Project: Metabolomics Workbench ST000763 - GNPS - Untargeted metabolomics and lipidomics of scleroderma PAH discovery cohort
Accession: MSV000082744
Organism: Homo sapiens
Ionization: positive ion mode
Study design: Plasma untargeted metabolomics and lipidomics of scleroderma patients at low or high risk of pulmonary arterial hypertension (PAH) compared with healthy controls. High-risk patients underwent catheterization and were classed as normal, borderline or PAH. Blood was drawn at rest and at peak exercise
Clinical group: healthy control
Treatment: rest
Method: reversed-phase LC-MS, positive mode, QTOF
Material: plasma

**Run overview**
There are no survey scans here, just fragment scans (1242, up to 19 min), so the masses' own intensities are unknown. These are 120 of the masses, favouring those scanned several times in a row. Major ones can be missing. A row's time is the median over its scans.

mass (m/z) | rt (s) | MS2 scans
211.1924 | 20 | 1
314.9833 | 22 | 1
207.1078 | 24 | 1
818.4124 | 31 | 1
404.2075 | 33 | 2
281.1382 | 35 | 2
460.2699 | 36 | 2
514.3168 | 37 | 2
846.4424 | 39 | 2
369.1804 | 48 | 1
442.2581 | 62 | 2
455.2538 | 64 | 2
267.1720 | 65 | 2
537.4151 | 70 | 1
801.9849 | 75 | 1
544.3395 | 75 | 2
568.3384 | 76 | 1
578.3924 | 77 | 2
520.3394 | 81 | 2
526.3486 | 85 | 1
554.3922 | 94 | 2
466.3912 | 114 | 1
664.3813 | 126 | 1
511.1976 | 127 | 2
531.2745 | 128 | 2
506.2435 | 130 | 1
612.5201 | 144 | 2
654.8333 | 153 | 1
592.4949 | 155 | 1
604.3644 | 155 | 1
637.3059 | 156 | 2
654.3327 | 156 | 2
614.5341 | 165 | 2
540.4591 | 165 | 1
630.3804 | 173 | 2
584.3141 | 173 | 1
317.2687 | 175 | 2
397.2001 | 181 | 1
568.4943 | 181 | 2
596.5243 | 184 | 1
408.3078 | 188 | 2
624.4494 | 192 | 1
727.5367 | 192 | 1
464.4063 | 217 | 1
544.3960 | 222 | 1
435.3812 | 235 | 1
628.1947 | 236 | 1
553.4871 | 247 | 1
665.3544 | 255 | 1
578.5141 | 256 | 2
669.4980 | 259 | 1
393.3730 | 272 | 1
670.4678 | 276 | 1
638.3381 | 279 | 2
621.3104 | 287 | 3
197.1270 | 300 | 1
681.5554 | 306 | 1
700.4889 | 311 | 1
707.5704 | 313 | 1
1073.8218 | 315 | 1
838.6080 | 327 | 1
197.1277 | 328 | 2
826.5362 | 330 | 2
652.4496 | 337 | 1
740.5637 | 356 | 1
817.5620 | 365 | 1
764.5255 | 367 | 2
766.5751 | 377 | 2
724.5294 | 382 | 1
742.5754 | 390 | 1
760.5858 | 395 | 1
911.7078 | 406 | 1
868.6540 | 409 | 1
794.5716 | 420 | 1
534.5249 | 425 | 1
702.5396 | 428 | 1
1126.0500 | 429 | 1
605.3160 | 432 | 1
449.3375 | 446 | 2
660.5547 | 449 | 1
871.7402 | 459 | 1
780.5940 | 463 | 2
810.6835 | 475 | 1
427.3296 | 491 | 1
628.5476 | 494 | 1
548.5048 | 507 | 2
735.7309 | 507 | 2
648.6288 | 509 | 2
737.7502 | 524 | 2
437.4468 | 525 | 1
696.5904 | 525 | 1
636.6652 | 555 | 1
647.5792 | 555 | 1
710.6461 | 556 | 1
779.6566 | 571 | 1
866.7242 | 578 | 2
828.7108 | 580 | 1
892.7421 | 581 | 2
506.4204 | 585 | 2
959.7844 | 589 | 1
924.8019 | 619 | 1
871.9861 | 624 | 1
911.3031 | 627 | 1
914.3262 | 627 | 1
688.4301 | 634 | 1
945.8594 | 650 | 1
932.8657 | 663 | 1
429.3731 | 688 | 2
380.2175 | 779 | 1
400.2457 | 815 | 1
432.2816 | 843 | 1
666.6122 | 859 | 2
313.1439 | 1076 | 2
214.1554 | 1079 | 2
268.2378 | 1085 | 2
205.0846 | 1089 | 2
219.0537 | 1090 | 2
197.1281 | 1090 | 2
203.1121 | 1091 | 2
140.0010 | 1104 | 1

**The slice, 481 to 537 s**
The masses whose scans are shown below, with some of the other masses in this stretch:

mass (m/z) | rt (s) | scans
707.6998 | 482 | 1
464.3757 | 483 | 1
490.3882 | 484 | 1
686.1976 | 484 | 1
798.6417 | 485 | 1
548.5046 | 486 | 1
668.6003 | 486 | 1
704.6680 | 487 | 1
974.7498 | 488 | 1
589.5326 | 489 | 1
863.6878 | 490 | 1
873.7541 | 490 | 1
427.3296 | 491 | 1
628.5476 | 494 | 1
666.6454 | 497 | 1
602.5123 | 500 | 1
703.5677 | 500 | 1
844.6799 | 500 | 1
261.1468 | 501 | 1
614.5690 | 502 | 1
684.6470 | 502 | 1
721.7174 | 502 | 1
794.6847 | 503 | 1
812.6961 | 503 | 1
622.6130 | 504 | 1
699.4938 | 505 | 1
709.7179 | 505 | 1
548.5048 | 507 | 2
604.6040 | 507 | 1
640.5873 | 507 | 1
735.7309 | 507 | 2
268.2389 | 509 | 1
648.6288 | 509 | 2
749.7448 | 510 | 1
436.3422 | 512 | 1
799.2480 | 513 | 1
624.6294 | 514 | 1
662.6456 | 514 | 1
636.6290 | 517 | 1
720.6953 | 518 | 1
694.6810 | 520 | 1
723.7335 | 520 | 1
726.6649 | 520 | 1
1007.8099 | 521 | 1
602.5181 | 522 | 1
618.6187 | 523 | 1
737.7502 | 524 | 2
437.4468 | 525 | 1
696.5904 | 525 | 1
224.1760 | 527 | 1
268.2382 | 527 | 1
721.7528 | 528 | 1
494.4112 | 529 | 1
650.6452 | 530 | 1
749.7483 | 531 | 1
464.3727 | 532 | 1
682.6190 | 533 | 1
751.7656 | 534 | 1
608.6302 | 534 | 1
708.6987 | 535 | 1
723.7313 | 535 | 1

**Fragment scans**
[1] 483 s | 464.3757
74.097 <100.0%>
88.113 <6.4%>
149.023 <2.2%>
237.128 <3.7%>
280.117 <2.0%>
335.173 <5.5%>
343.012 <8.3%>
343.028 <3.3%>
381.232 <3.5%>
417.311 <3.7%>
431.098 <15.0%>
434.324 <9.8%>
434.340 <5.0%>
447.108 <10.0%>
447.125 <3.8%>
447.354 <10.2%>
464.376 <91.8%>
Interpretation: Ion formula probably C28H50NO4+. This scan alone may not settle the call. Confidence 0.73.

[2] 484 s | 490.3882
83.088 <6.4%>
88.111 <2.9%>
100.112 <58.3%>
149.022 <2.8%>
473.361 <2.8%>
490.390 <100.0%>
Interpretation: By mass alone: 100.112 C6H14N+. No formula scored well. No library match.

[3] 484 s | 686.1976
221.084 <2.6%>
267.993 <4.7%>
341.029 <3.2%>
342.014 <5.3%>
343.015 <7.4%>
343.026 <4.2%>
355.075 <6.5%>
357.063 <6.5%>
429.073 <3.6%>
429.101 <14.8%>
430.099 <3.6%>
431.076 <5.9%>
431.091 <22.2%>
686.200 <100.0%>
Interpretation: No formula scored well. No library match.

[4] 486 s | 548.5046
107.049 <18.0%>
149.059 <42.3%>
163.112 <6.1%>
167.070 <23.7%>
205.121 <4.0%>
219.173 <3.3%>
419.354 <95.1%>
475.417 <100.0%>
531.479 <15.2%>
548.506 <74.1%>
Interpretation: Neutral losses: NH3 to 531.479. Likely Irganox 1076, CCCCCCCCCCCCCCCCCCOC(=O)CCc1cc(C(C)(C)C)c(O)c(C(C)(C)C)c1 or a close isomer (C35H62O3, [M+NH4]+). Confidence 0.87. Likely class: Fatty Acyls.
Ranked candidates for C35H62O3 [M+NH4]+:
Irganox 1076, CCCCCCCCCCCCCCCCCCOC(=O)CCc1cc(C(C)(C)C)c(O)c(C(C)(C)C)c1: 0.39
octadecyl 3-(2,3-ditert-butyl-4-hydroxyphenyl)propanoate, CCCCCCCCCCCCCCCCCCOC(=O)CCc1ccc(O)c(C(C)(C)C)c1C(C)(C)C: 0.03
none of these: 0.58

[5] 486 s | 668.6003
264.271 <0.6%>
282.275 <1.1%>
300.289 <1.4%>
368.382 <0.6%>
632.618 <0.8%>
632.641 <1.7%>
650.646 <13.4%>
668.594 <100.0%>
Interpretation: Ion formula probably C41H80NO5+. The selected precursor is its M+2 isotope peak.

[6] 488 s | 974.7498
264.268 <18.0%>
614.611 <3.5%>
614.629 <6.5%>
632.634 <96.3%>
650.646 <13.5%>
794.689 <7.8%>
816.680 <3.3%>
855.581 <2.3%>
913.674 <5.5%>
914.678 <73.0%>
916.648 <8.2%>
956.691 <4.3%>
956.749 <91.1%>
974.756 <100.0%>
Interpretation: Neutral losses: C12H20O10 to 650.646. Ion formula probably C54H104NO13+. This scan alone may not settle the call.

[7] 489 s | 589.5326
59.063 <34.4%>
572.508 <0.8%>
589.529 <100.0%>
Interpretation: Ion formula probably C37H69N2O3+. This ion alone may not settle the call.

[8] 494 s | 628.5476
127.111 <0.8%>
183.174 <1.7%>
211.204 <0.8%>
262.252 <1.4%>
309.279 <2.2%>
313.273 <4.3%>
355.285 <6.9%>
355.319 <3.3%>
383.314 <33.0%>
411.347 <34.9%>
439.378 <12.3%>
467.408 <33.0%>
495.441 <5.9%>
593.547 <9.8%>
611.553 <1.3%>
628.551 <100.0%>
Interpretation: Assigned product ions: 467.408 C29H55O4+, 411.347 C25H47O4+, 383.314 C23H43O4+. Ion formula probably C37H74NO6+.

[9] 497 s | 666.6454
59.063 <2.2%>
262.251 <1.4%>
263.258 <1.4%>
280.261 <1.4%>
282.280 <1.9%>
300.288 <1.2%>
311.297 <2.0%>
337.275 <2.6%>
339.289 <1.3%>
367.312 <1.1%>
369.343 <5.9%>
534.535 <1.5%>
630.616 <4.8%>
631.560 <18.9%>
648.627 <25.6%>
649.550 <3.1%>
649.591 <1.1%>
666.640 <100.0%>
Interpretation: Reads as inorganic or metal-containing ion. This scan alone may not settle the call. Confidence 0.65.

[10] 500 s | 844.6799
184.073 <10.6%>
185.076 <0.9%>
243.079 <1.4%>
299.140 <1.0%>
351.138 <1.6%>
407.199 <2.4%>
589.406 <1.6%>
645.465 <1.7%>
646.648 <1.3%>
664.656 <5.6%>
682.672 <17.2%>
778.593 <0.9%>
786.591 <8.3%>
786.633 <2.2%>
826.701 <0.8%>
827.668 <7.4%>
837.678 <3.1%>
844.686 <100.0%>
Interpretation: [M+H]+ of PC 40:1, C48H94NO8P (rule-based lipid annotation).

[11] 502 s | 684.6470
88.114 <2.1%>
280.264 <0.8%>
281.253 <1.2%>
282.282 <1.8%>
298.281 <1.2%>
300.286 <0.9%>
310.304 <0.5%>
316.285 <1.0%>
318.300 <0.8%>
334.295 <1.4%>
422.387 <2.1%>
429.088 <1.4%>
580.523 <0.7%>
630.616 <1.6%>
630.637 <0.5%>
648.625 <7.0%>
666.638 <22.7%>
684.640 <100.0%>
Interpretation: Neutral losses: H2O to 666.638, 2 H2O to 648.625. No formula scored well. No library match.

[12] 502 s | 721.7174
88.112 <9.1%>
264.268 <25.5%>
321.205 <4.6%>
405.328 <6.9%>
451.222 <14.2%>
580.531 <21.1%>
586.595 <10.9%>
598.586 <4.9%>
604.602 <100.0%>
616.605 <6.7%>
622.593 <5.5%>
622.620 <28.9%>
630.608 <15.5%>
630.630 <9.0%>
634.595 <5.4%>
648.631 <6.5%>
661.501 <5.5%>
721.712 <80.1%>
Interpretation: By mass alone: 88.112 C5H14N+. Ranked ion formulas (unconfirmed): C46H93N2O3+ 0.20. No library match.

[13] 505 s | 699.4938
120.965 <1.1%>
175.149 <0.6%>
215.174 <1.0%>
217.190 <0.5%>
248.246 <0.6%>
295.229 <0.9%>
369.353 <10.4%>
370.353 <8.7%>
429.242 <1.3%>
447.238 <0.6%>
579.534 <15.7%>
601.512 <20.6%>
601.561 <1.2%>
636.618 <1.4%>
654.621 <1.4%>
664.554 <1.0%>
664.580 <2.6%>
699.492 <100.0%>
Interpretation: Composition C37H73NaO8P+; not identified further. This scan alone may not settle the call.

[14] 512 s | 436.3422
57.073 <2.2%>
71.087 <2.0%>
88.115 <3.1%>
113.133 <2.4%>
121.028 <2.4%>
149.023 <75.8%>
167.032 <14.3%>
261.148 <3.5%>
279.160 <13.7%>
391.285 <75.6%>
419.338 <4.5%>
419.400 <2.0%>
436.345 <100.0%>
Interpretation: Assigned ions: 391.285 C24H39O4+, 149.023 C8H5O3+. Likely formula C26H42O4 ([M+NH4]+, ion C26H46NO4+). Confidence 0.94.

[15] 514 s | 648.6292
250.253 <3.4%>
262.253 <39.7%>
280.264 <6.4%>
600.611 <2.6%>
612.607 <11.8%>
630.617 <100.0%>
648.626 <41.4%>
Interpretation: Composition C42H82NO3+; not identified further. Confidence 1.00.

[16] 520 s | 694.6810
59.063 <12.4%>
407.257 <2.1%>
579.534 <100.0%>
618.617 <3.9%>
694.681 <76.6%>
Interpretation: Reads as inorganic or metal-containing ion. Confidence 0.80.

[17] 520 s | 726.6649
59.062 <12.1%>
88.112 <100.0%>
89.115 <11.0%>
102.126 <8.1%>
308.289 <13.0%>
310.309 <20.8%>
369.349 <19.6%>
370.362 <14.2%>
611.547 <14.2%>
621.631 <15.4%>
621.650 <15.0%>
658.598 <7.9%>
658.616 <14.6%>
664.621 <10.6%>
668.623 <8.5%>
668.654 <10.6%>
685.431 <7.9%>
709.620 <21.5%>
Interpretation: Ion formula probably C44H88NO6+. This scan alone may not settle the call. Confidence 0.72.

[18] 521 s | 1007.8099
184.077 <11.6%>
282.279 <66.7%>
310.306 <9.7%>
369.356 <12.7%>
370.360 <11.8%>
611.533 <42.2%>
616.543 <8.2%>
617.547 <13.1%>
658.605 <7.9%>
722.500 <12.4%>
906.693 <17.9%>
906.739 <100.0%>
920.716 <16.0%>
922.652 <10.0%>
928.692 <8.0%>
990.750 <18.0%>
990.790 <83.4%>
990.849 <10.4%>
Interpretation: Peaks explained: 906.739 C54H100NO9+, 906.693 C49H96NO13+, 617.547 C35H73N2O6+, 282.279 C18H36NO+. Tentatively the lipid Hex2Cer 43:0;O2 (C55H107NO13, [M+NH4]+). Confidence 0.56.

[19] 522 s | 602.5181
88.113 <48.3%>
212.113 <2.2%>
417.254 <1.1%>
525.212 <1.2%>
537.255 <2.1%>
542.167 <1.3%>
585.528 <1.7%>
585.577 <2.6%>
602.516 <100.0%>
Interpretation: Ion formula probably C38H68NO4+. This scan alone may not settle the call. Confidence 0.62.

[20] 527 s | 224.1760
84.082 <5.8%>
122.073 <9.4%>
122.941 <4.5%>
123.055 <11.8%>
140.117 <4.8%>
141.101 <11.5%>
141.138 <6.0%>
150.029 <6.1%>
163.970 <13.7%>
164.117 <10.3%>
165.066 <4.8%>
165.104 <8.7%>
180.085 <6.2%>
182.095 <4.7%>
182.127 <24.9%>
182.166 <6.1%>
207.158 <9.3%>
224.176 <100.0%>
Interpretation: Neutral losses: C2H2O to 182.166, C3H9N to 165.104. By mass alone: 141.138 C8H17N2+. No formula scored well. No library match.

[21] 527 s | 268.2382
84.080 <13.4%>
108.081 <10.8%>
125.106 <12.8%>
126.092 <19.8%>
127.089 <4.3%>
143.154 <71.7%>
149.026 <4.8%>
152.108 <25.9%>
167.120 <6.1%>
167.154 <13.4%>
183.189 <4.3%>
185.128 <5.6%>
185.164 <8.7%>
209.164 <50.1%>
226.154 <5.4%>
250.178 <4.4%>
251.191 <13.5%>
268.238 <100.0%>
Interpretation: Neutral losses: C3H9N to 209.164. By mass alone: 167.154 C10H19N2+, 143.154 C8H19N2+, 126.092 C7H12NO+, 108.081 C7H10N+, 84.080 C5H10N+. Often a marker: 84.080 (lysine or pipecolate immonium); isomers are possible. No formula scored well. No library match.

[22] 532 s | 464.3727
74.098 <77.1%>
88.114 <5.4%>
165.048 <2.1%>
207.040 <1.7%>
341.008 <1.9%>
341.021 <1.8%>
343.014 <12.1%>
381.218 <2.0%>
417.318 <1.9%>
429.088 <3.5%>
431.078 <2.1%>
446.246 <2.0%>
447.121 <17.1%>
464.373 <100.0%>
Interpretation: Ion formula probably C28H50NO4+. This scan alone may not settle the call.

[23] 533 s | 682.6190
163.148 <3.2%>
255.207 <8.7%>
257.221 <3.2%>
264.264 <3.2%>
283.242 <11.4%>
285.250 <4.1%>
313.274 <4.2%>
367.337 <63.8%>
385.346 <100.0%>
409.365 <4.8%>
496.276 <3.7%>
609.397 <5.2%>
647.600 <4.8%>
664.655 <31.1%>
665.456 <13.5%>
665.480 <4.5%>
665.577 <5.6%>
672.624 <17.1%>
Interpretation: Fragment formulas: 385.346 C27H45O+, 367.337 C27H43+. Ion formula probably C45H80NO3+. Confidence 0.68.
Ranked candidates for C45H76O3 [M+NH4]+:
24-hydroxycholesterol 3-linoleoate, CCCCCC=CCC=CCCCCCCCC(=O)OC1CCC2(C)C(=CCC3C2CCC2(C)C(C(C)CCC(O)C(C)C)CCC32)C1: 0.45
none of these: 0.55

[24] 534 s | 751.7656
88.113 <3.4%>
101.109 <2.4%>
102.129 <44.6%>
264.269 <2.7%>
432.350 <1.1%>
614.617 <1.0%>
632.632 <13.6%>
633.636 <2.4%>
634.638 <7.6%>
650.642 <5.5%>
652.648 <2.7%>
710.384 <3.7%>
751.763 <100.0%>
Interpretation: By mass alone: 102.129 C6H16N+. Ranked ion formulas (unconfirmed): C48H99N2O3+ 0.29. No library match.

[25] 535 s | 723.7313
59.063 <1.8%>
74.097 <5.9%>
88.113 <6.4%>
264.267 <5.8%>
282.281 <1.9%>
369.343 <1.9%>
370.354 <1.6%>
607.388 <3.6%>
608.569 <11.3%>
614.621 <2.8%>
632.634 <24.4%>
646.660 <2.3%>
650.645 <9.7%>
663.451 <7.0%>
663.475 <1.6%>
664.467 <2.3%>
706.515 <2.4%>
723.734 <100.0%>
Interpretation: By mass alone: 88.113 C5H14N+, 74.097 C4H12N+. No formula scored well. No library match.

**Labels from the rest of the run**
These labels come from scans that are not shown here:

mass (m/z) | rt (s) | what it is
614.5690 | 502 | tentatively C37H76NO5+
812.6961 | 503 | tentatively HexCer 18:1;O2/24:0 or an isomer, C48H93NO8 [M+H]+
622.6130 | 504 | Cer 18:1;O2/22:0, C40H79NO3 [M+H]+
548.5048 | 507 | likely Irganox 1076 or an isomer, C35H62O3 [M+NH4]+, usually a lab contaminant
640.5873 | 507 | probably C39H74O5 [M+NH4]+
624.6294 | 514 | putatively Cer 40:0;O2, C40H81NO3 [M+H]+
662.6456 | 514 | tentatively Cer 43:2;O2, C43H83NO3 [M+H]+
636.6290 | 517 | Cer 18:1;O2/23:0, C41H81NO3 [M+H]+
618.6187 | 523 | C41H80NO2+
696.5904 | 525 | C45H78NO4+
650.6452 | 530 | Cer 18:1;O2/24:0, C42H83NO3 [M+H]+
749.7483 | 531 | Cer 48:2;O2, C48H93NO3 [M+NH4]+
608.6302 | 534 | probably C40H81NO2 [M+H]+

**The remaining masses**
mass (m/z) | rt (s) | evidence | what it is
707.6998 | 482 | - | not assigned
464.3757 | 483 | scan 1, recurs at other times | tentatively C28H50NO4+ (perhaps background, or a peak's tail)
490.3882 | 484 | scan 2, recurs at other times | not assigned (perhaps background, or a peak's tail)
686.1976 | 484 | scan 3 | not assigned
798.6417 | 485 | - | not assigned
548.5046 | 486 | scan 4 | likely Irganox 1076 or an isomer, C35H62O3 [M+NH4]+, usually a lab contaminant
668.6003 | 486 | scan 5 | perhaps an isotope peak of C41H80NO5+
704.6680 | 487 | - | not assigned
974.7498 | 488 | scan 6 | tentatively C54H104NO13+
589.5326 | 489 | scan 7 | tentatively C37H69N2O3+
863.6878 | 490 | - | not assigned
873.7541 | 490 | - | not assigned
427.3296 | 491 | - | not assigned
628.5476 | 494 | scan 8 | tentatively C37H74NO6+
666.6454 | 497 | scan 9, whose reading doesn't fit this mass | not assigned
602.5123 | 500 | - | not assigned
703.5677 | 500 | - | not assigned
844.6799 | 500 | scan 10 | PC 40:1, C48H94NO8P [M+H]+
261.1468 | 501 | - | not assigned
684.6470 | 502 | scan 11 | not assigned
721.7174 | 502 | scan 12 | not assigned
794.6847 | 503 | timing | probably [M+H-H2O]+ of the molecule that gives 812.6961 (tentatively HexCer 18:1;O2/24:0 or an isomer)
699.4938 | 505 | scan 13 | probably C37H73NaO8P+
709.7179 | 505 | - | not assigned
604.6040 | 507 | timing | probably [M+H-H2O]+ of the molecule that gives 622.6130 (Cer 18:1;O2/22:0)
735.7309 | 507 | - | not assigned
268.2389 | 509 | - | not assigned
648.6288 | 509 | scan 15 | C42H82NO3+
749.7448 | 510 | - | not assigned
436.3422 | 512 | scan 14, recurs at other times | probably C26H42O4 [M+NH4]+ (perhaps background, or a peak's tail)
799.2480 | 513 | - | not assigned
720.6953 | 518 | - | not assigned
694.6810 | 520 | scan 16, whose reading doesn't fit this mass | not assigned
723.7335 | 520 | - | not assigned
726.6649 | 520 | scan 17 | tentatively C44H88NO6+
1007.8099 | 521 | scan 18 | tentatively Hex2Cer 43:0;O2, C55H107NO13 [M+NH4]+
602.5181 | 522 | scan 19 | tentatively C38H68NO4+
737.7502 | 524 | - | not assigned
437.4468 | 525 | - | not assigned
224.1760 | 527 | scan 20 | not assigned
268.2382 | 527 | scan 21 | not assigned
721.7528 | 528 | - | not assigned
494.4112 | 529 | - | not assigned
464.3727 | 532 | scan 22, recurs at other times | tentatively C28H50NO4+ (perhaps background, or a peak's tail)
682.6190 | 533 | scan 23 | tentatively C45H80NO3+
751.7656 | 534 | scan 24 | not assigned
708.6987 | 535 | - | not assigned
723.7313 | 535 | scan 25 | not assigned

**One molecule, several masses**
- At 503 s, 2 masses probably come from one molecule, tentatively HexCer 18:1;O2/24:0 or an isomer (C48H93NO8): 812.6961 [M+H]+ and 794.6847 [M+H-H2O]+.
- At 504 s, 2 masses probably come from one molecule, Cer 18:1;O2/22:0 (C40H79NO3): 622.6130 [M+H]+ and 604.6040 [M+H-H2O]+.